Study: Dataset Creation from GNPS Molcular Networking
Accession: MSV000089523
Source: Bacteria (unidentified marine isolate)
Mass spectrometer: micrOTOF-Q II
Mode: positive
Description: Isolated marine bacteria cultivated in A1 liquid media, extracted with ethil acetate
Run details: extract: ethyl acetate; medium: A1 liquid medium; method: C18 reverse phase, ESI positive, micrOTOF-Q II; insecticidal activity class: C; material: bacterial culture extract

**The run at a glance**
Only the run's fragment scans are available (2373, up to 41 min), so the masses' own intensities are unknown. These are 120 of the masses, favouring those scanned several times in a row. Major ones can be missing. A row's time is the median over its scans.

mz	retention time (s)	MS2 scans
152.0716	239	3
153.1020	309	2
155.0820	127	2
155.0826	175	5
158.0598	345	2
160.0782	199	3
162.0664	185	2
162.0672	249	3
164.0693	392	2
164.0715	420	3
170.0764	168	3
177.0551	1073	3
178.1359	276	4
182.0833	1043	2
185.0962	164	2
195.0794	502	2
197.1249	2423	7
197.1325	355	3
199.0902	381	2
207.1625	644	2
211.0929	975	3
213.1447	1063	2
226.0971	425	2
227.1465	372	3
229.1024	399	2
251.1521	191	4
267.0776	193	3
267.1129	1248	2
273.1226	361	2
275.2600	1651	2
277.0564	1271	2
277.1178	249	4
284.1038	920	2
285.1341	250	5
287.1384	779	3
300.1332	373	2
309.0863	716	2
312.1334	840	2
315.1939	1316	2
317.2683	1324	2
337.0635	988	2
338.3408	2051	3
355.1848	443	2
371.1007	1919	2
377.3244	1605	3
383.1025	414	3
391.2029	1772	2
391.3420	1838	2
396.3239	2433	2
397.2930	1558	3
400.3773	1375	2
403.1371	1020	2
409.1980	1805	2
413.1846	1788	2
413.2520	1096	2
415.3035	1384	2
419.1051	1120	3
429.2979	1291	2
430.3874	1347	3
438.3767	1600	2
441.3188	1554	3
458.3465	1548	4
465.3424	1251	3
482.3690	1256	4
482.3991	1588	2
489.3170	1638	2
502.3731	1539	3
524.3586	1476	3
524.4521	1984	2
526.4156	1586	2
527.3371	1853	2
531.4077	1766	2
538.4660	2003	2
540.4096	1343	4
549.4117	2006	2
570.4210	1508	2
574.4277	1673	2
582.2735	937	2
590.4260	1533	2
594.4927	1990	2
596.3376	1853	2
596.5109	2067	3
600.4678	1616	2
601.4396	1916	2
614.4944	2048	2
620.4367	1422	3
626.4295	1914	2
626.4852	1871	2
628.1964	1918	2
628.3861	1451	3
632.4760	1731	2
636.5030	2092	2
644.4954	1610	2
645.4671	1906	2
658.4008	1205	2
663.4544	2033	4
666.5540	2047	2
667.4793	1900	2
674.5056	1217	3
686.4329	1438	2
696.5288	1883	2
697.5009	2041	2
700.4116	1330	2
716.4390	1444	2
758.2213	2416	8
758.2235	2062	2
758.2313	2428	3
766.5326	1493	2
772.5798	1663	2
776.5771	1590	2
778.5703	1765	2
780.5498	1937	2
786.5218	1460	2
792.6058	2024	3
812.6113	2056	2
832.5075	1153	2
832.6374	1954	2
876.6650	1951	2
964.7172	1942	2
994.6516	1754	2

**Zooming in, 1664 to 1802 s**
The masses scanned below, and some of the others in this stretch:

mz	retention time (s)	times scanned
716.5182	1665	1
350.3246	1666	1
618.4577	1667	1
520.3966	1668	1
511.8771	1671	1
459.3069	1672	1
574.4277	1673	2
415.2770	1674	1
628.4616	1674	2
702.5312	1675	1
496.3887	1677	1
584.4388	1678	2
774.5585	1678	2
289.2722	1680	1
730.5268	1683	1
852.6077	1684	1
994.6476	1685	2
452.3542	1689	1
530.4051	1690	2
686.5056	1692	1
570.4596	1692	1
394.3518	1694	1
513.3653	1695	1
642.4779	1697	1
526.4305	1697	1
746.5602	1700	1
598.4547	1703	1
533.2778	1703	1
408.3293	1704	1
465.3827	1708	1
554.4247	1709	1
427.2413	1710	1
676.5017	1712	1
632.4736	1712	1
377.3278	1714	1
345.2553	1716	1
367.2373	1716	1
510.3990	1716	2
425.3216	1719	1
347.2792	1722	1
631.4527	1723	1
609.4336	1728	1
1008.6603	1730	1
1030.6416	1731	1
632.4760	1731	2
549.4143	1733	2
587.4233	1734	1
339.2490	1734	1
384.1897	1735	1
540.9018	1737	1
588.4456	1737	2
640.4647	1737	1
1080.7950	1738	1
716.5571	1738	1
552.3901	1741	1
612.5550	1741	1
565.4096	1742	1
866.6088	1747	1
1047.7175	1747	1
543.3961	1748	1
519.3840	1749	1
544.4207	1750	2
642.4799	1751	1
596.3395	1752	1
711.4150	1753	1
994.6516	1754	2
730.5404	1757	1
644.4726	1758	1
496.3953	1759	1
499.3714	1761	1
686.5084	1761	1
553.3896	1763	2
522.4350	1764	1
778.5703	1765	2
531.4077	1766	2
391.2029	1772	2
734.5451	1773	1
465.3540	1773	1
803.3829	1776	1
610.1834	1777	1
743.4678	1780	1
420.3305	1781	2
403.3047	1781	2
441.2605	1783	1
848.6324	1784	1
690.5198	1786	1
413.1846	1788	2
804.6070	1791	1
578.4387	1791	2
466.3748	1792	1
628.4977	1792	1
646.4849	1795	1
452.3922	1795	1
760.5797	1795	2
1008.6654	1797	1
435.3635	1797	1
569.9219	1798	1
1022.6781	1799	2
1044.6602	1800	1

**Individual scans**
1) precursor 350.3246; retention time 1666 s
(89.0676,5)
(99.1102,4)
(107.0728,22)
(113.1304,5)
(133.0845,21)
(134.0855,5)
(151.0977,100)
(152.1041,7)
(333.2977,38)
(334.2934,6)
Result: Likely formula C19H40O4 ([M+NH4]+, ion C19H44NO4+).

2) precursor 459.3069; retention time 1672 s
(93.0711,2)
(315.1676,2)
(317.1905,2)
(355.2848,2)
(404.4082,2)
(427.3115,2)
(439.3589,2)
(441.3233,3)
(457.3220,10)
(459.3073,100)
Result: Best ion formula, uncertain: C23H48KO6+. Another ion of the same compound would help confirm this.

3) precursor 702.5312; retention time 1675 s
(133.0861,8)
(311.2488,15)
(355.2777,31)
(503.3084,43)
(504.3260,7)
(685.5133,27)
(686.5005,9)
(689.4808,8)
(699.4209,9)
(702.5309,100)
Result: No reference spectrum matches. No confident formula.

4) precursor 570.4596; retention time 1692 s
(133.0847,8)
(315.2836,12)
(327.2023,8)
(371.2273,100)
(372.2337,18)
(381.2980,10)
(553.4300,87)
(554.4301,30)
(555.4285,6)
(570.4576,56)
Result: Best ion formula, uncertain: C29H64NO9+. Estimated probability 0.82. Likely class: Organooxygen compounds.
Fragment ions:
- m/z 570.4576 C29H64NO9+ (precursor)
- m/z 554.4301 C28H60NO9+ (loss of CH4)
- m/z 553.4300 C29H61O9+ (loss of NH3)
- m/z 371.2273 C16H35O9+ (loss of C13H29N)
- m/z 327.2023 C14H31O8+
- m/z 133.0847 C6H13O3+

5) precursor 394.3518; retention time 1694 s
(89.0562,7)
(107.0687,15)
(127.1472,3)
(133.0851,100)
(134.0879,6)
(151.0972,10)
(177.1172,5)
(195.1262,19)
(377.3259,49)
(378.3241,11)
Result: Best ion formula, uncertain: C21H48NO5+. The call may need more than this one scan. Estimated probability 0.58.
Fragment ions:
- m/z 378.3241 C20H44NO5+ (loss of CH4)
- m/z 377.3259 C21H45O5+ (loss of NH3)
- m/z 151.0972 C6H15O4+
- m/z 107.0687 C4H11O3+

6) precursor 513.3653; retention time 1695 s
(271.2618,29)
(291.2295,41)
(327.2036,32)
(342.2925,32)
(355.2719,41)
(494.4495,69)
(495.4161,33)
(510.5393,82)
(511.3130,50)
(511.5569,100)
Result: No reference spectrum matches. No confident formula.

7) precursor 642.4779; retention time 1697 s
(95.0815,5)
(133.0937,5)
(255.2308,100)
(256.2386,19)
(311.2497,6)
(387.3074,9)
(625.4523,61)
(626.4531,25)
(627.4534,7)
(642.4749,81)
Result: [M+NH4]+ of C32H64O11; a weak lead is CCCCCCCCCCCCCC(=O)OCCOCCOCCOCCOCCOCCOCCOCCOCCO or something close to it. A better scan would help confirm this. Estimated probability 0.52.
Fragment ions:
- m/z 642.4749 C32H68NO11+ (precursor)
- m/z 625.4523 C32H65O11+ (loss of NH3)
- m/z 255.2308 C16H31O2+

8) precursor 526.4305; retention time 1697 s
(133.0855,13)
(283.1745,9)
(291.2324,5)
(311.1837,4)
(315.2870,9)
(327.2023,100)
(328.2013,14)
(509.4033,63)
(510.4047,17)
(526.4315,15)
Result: Likely formula C27H56O8 ([M+NH4]+, ion C27H60NO8+). Estimated probability 0.84. Likely class: Organooxygen compounds.
Fragment ions:
- m/z 526.4315 C27H60NO8+ (precursor)
- m/z 509.4033 C27H57O8+ (loss of NH3)
- m/z 327.2023 C14H31O8+ (loss of C13H29N)
- m/z 283.1745 C12H27O7+
Ranked candidates for C27H56O8 [M+NH4]+:
- CCCCCCCCCCCCCOCCOCCOCCOCCOCCOCCOCCO: 12%
- CC(C)CCCCCCCCCCOCCOCCOCCOCCOCCOCCOCCO: 8%
- not listed: 80%

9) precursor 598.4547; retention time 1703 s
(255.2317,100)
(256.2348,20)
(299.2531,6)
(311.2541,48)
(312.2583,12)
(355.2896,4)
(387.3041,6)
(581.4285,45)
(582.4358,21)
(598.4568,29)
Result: [M+NH4]+ of C30H60O10; a weak lead is CCCCCCCCCCCCCC(=O)OCCOCCOCCOCCOCCOCCOCCOCCO or something close to it. Estimated probability 0.50. Likely class: Fatty Acyls. A better scan would help confirm this.
Fragment ions:
- m/z 581.4285 C30H61O10+ (loss of NH3)
- m/z 311.2541 C19H35O3+
- m/z 255.2317 C16H31O2+
Ranked candidates for C30H60O10 [M+NH4]+:
- CCCCCCCCCCCCCC(=O)OCCOCCOCCOCCOCCOCCOCCOCCO: 34%
- not listed: 66%

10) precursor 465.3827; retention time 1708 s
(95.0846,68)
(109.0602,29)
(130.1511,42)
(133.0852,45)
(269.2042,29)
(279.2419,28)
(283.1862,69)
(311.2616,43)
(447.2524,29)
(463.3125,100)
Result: Best ion formula, uncertain: C25H53O7+. Another ion of the same compound would help confirm this. Much of the strong signal is not assigned to this ion.

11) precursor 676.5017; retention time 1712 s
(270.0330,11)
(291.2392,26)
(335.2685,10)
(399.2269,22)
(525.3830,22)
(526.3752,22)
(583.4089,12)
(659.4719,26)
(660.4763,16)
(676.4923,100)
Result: Best ion formula, uncertain: C36H70NO10+. A better scan would help confirm this. Estimated probability 0.70.
Fragment ions:
- m/z 676.4923 C36H70NO10+ (precursor)
- m/z 659.4719 C36H67O10+ (loss of NH3)
- m/z 335.2685 C25H35+

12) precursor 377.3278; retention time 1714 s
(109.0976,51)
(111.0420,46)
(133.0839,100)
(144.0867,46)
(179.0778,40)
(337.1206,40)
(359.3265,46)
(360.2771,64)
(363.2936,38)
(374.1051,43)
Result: Best ion formula, uncertain: C21H45O5+. Another ion of the same compound would help confirm this. Much of the strong signal is not assigned to this ion.

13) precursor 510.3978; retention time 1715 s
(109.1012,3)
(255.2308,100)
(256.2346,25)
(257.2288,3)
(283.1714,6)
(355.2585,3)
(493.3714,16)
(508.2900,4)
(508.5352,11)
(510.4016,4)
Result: [M+NH4]+ of C26H52O8; a weak lead is CCCCCCCCCCCCCC(=O)OCCOCCOCCOCCOCCOCCO or something close to it. Estimated probability 0.54. Likely class: Fatty Acyls.
Fragment ions:
- m/z 510.4016 C26H56NO8+ (precursor)
- m/z 493.3714 C26H53O8+ (loss of NH3)
- m/z 283.1714 C12H27O7+
- m/z 255.2308 C16H31O2+

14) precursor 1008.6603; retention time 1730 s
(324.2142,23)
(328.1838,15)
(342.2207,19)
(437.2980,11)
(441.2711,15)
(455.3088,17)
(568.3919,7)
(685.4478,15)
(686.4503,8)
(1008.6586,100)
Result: Likely formula C51H89N7O13 ([M+H]+, ion C51H90N7O13+). Estimated probability 0.96.
Ranked candidates for C51H89N7O13 [M+H]+:
- Surfactin A, CC(C)CCCCCCCC1CC(=O)NC(CCC(=O)O)C(=O)NC(CC(C)C)C(=O)NC(CC(C)C)C(=O)NC(C(C)C)C(=O)NC(CC(=O)O)C(=O)NC(CC(C)C)C(=O)NC(CC(C)C)C(=O)O1: 9%
- CCC(C)C1NC(=O)C(CC(C)C)NC(=O)C(CC(=O)O)NC(=O)C(C(C)C)NC(=O)C(CC(C)C)NC(=O)C(CC(C)C)NC(=O)C(CCC(=O)O)NC(=O)CC(CCCCCCCC(C)C)OC1=O: 3%
- not listed: 88%

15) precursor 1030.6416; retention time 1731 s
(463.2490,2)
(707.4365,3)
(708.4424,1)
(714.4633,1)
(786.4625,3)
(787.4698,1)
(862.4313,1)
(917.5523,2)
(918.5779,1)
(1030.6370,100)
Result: Appears at about the same time as scan 14, and together they fit one molecule, C51H89N7O13, as [M+H]+ there and [M+Na]+ here. [M+Na]+ of C51H89N7O13; a weak lead is CCC(C)CCCCCCC1CC(=O)NC(CCC(=O)O)C(=O)NC(CC(C)C)C(=O)NC(CC(C)C)C(=O)NC(C(C)C)C(=O)NC(CC(=O)O)C(=O)NC(CC(C)C)C(=O)NC(CC(C)C)C(=O)O1 or something close to it. Estimated probability 0.51.

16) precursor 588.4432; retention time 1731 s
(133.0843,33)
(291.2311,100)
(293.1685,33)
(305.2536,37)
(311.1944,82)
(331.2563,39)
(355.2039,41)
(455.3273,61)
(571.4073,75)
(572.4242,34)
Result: Best ion formula, uncertain: C32H62NO8+. A better scan would help confirm this. Estimated probability 0.74.
Fragment ions:
- m/z 291.2311 C19H31O2+

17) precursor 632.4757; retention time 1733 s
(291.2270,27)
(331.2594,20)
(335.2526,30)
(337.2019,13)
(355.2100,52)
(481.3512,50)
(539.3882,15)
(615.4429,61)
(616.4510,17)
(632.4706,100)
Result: Best ion formula, uncertain: C34H66NO9+. Estimated probability 0.59.
Fragment ions:
- m/z 632.4706 C34H66NO9+ (precursor)
- m/z 615.4429 C34H63O9+ (loss of NH3)
- m/z 539.3882 C31H55O7+
- m/z 335.2526 C21H35O3+
- m/z 331.2594 C22H35O2+
- m/z 291.2270 C19H31O2+

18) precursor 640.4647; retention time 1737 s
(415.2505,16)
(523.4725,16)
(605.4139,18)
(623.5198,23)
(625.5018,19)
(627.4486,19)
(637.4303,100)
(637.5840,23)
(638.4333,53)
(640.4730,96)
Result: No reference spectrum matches. Ranked ion formulas (unconfirmed): C39H62NO6+ 0.17.

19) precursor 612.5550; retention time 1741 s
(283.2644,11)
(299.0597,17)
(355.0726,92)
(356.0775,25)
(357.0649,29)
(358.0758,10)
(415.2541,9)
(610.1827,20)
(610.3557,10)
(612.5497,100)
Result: Best ion formula, uncertain: C37H74NO5+. Much of the strong signal is not assigned to this ion.

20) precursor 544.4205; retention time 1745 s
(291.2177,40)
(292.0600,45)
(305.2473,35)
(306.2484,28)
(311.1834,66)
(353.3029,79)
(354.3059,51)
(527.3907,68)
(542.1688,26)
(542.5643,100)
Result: Best ion formula, uncertain: C30H58NO7+. A better scan would help confirm this.

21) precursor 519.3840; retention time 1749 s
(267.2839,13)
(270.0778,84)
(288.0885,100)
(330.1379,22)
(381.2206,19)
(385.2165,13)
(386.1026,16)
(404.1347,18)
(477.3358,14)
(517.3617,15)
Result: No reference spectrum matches. No confident formula. Neutral losses: C3H6 to 477.3358.

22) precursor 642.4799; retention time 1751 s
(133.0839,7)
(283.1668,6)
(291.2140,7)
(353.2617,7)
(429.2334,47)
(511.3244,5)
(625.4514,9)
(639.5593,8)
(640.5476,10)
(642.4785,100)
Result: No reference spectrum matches. Ranked ion formulas (unconfirmed): C38H64N3O5+ 0.09. Neutral losses: NH3 to 625.4514.

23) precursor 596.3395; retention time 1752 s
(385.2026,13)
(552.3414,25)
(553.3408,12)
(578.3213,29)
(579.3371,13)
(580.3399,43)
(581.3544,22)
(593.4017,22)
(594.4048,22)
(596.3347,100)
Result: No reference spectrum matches. No confident formula. Neutral losses: H2O to 578.3213.

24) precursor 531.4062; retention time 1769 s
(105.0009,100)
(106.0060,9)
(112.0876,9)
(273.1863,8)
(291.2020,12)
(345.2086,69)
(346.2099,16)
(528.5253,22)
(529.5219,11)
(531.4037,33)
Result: Likely formula C30H58O5S ([M+H]+, ion C30H59O5S+). Estimated probability 0.90. Likely class: Carboxylic acids and derivatives.
Fragment ions:
- m/z 531.4037 C30H59O5S+ (precursor)
- m/z 345.2086 C18H33O4S+ (loss of C12H26O)
- m/z 105.0009 C3H5O2S+
Ranked candidates for C30H58O5S [M+H]+:
- Didodecyl 3,3'-sulphinylbispropionate, CCCCCCCCCCCCOC(=O)CC[S+]([O-])CCC(=O)OCCCCCCCCCCCC: 14%
- CCCCCCCCCCCCOC(=O)CCSCCC(=O)OCCCCCCC(O)CCCCC: 12%
- not listed: 74%

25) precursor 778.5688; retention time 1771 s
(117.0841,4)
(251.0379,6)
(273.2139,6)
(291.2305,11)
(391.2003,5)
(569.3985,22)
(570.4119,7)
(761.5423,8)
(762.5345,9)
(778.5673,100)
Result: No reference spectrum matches. No confident formula. Neutral losses: NH3 to 761.5423.

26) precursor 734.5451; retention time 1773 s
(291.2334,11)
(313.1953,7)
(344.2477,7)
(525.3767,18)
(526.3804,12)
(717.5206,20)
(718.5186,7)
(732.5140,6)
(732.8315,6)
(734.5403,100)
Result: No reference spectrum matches. Ranked ion formulas (unconfirmed): C45H72N3O5+ 0.15; C38H76N3O10+ 0.09. Neutral losses: NH3 to 717.5206.

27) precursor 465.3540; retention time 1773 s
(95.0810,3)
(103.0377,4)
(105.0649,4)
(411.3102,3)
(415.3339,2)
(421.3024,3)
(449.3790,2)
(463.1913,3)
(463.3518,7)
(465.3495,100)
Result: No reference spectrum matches. No confident formula. Low-mass fragments fit 103.0377 C4H7O3+.

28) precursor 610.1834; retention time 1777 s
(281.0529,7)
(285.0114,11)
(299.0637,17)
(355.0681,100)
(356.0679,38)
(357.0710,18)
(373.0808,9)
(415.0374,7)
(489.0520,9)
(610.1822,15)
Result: Likely siloxane background ion. Estimated probability 0.95.

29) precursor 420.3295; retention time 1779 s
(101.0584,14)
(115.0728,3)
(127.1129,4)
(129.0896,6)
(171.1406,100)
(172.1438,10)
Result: Best ion formula, uncertain: C22H46NO6+. Much of the strong signal is not assigned to this ion.

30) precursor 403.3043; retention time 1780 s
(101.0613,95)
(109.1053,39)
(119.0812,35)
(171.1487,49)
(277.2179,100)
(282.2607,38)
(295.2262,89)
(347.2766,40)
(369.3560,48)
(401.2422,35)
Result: Best ion formula, uncertain: C22H43O6+. Another ion of the same compound would help confirm this. Much of the strong signal is not assigned to this ion.

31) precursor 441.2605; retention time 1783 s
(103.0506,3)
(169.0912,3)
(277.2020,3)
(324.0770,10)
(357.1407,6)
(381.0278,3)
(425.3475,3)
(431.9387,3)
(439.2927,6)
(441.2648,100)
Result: Composition C22H42KO6+; not identified further. Another ion of the same compound would help confirm this.

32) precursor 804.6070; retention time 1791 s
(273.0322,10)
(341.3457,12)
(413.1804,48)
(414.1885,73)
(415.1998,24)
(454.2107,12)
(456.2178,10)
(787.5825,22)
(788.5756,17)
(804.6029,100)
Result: Best ion formula, uncertain: C40H86NO14+. A better scan would help confirm this.

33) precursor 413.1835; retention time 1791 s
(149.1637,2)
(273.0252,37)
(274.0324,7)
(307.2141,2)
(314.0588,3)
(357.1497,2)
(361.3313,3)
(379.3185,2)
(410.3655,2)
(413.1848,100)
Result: Tentatively Isodecyl diphenyl phosphate, CC(C)CCCCCCCOP(=O)(Oc1ccccc1)Oc1ccccc1 (C22H31O4P, [M+Na]+). Estimated probability 0.54.
Fragment ions:
- m/z 413.1848 C22H31NaO4P+ (precursor)
- m/z 273.0252 C12H11NaO4P+ (loss of C10H20)
Ranked candidates for C22H31O4P [M+Na]+:
- Isodecyl diphenyl phosphate, CC(C)CCCCCCCOP(=O)(Oc1ccccc1)Oc1ccccc1: 54%
- not listed: 46%

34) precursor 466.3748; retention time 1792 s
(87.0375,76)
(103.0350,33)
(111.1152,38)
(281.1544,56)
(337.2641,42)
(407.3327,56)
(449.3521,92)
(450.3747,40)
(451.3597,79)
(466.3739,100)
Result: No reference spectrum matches. No confident formula. Low-mass fragments fit 111.1152 C8H15+.

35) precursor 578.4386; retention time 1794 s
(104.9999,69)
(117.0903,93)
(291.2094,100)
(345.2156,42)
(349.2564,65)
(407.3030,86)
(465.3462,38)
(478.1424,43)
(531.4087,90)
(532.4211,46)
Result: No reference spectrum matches. No confident formula.

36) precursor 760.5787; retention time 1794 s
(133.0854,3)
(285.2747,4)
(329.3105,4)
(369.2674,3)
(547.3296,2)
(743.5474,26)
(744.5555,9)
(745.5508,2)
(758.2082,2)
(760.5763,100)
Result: Likely formula C38H78O13 ([M+NH4]+, ion C38H82NO13+). A better scan would help confirm this. Estimated probability 0.86.
Fragment ions:
- m/z 760.5763 C38H82NO13+ (precursor)
- m/z 743.5474 C38H79O13+ (loss of NH3)
- m/z 547.3296 C24H51O13+
- m/z 285.2747 C18H37O2+
- m/z 133.0854 C6H13O3+
Ranked candidates for C38H78O13 [M+NH4]+:
- CCCCCCCCCCCCCCOCCOCCOCCOCCOCCOCCOCCOCCOCCOCCOCCOCCO: 43%
- not listed: 57%

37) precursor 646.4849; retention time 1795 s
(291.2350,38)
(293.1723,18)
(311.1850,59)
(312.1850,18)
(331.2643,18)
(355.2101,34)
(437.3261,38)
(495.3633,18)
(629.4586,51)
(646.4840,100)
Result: Best ion formula, uncertain: C35H68NO9+. Estimated probability 0.63.
Fragment ions:
- m/z 646.4840 C35H68NO9+ (precursor)
- m/z 629.4586 C35H65O9+ (loss of NH3)
- m/z 355.2101 C19H31O6+
- m/z 331.2643 C22H35O2+
- m/z 311.1850 C17H27O5+
- m/z 293.1723 C17H25O4+

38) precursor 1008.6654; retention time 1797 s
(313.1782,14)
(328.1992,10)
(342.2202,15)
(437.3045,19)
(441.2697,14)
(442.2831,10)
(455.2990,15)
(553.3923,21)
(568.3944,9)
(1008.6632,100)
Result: Best ion formula, uncertain: C51H90N7O13+. A better scan would help confirm this. Estimated probability 0.70.

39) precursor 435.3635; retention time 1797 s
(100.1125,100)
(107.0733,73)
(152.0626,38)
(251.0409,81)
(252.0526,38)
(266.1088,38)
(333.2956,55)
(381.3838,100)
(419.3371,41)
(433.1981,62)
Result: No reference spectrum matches. No confident formula. Low-mass fragments fit 100.1125 C6H14N+.

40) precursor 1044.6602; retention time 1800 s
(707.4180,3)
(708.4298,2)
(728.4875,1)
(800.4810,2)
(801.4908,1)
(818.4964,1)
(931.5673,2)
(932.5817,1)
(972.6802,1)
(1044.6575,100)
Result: Best ion formula, uncertain: C52H91N7NaO13+. Estimated probability 0.65.
Ranked candidates for C52H91N7O13 [M+Na]+:
- CCC(C)CCCCCCCC1CC(=O)NC(CCC(=O)O)C(=O)NC(CC(C)C)C(=O)NC(CC(C)C)C(=O)NC(C(C)C)C(=O)NC(CC(=O)O)C(=O)NC(CC(C)C)C(=O)NC(CC(C)C)C(=O)O1: 6%
- CCC(C)C1NC(=O)C(CC(C)C)NC(=O)C(CC(=O)O)NC(=O)C(C(C)C)NC(=O)C(CC(C)C)NC(=O)C(CC(C)C)NC(=O)C(CCC(=O)O)NC(=O)CC(CCCCCCCCC(C)C)OC1=O: 6%
- Surfactin B, CC(C)CCCCCCCCC1CC(=O)NC(CCC(=O)O)C(=O)NC(CC(C)C)C(=O)NC(CC(C)C)C(=O)NC(C(C)C)C(=O)NC(CC(=O)O)C(=O)NC(CC(C)C)C(=O)NC(CC(C)C)C(=O)O1: 4%
- not listed: 84%

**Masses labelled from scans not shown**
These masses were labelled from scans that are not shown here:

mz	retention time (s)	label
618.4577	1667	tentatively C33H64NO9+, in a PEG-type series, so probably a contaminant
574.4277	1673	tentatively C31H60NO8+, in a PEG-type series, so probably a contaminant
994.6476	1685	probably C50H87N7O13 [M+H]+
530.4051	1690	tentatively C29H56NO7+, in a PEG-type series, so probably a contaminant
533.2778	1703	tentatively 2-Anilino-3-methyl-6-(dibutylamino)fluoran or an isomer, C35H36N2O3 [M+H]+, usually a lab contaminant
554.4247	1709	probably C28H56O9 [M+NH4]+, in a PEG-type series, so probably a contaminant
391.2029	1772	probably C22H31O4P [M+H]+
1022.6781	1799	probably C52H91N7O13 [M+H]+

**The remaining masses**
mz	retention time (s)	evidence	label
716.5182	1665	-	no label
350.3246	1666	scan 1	probably C19H40O4 [M+NH4]+
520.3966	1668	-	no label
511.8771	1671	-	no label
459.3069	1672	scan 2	tentatively C23H48KO6+
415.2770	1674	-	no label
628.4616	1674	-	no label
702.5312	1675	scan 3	no label
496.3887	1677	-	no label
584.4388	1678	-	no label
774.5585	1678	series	probably an ethoxylated polymer, in a series 44.026 Da apart in neutral mass
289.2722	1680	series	probably an ethoxylated polymer, in a series 44.026 Da apart in neutral mass
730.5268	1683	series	probably an ethoxylated polymer, in a series 44.026 Da apart in neutral mass
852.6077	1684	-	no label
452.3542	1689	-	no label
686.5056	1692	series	probably an ethoxylated polymer, in a series 44.026 Da apart in neutral mass
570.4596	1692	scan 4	tentatively C29H64NO9+, in a PEG-type series, so probably a contaminant
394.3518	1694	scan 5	tentatively C21H48NO5+, in a PEG-type series, so probably a contaminant
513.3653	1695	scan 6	no label
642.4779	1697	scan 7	tentatively CCCCCCCCCCCCCC(=O)OCCOCCOCCOCCOCCOCCOCCOCCOCCO or an isomer, C32H64O11 [M+NH4]+, usually a lab contaminant
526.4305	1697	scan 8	probably C27H56O8 [M+NH4]+, in a PEG-type series, so probably a contaminant
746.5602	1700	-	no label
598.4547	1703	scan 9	tentatively CCCCCCCCCCCCCC(=O)OCCOCCOCCOCCOCCOCCOCCOCCO or an isomer, C30H60O10 [M+NH4]+, usually a lab contaminant
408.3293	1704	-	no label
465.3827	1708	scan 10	tentatively C25H53O7+ (the spectrum may be mixed)
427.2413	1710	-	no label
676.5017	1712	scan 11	tentatively C36H70NO10+
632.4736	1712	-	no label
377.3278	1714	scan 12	tentatively C21H45O5+ (the spectrum may be mixed), in a PEG-type series, so probably a contaminant
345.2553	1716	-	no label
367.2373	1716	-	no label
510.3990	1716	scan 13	tentatively CCCCCCCCCCCCCC(=O)OCCOCCOCCOCCOCCOCCO or an isomer, C26H52O8 [M+NH4]+, usually a lab contaminant
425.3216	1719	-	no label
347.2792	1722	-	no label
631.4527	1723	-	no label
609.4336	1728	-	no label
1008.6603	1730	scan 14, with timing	probably [M+H]+ of the molecule that gives 1030.6416 (C51H89N7O13)
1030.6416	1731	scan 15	tentatively CCC(C)CCCCCCC1CC(=O)NC(CCC(=O)O)C(=O)NC(CC(C)C)C(=O)NC(CC(C)C)C(=O)NC(C(C)C)C(=O)NC(CC(=O)O)C(=O)NC(CC(C)C)C(=O)NC(CC(C)C)C(=O)O1 or an isomer, C51H89N7O13 [M+Na]+
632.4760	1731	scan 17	tentatively C34H66NO9+
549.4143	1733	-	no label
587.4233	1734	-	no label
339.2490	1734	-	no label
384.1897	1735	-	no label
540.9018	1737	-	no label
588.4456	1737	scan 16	tentatively C32H62NO8+
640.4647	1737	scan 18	no label
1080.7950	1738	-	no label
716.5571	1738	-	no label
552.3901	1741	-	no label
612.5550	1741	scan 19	tentatively C37H74NO5+ (the spectrum may be mixed)
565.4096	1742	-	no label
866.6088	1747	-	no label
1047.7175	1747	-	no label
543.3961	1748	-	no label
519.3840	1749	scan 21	no label
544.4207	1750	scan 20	tentatively C30H58NO7+
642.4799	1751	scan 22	no label
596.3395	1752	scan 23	no label
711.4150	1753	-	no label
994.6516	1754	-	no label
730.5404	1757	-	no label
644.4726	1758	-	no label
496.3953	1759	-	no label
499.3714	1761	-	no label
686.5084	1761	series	probably an ethoxylated polymer, in a series 44.026 Da apart in neutral mass
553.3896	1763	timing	probably [M+Na]+ of the molecule that gives 531.4077 (C30H58O5S)
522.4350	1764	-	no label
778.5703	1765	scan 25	no label
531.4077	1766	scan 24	probably C30H58O5S [M+H]+
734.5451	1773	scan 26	no label
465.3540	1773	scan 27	no label
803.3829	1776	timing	probably [2M+Na]+ of the molecule that gives 391.2029 (C22H31O4P)
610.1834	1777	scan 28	probably a siloxane background ion
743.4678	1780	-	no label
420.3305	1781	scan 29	tentatively C22H46NO6+ (the spectrum may be mixed)
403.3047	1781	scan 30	tentatively C22H43O6+ (the spectrum may be mixed)
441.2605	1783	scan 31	probably C22H42KO6+
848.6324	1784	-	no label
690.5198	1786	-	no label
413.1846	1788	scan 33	tentatively Isodecyl diphenyl phosphate, C22H31O4P [M+Na]+, usually a lab contaminant
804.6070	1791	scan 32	tentatively C40H86NO14+
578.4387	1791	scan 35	no label
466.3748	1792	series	probably an ethoxylated polymer, in a series 44.026 Da apart in neutral mass
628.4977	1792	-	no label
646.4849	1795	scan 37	tentatively C35H68NO9+
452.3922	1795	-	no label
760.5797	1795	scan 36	probably C38H78O13 [M+NH4]+
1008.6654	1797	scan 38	tentatively C51H90N7O13+
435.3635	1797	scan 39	no label
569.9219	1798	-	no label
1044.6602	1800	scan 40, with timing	probably [M+Na]+ of the molecule that gives 1022.6781 (C52H91N7O13)

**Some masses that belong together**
- At 1731 s, 2 masses probably come from one molecule, tentatively CCC(C)CCCCCCC1CC(=O)NC(CCC(=O)O)C(=O)NC(CC(C)C)C(=O)NC(CC(C)C)C(=O)NC(C(C)C)C(=O)NC(CC(=O)O)C(=O)NC(CC(C)C)C(=O)NC(CC(C)C)C(=O)O1 or an isomer (C51H89N7O13): 1030.6416 [M+Na]+ and 1008.6603 [M+H]+.
- At 1766 s, 2 masses probably come from one molecule, C30H58O5S: 531.4077 [M+H]+ and 553.3896 [M+Na]+.
- At 1772 s, 2 masses probably come from one molecule, C22H31O4P: 391.2029 [M+H]+ and 803.3829 [2M+Na]+.
- At 1799 s, 2 masses probably come from one molecule, C52H91N7O13: 1022.6781 [M+H]+ and 1044.6602 [M+Na]+.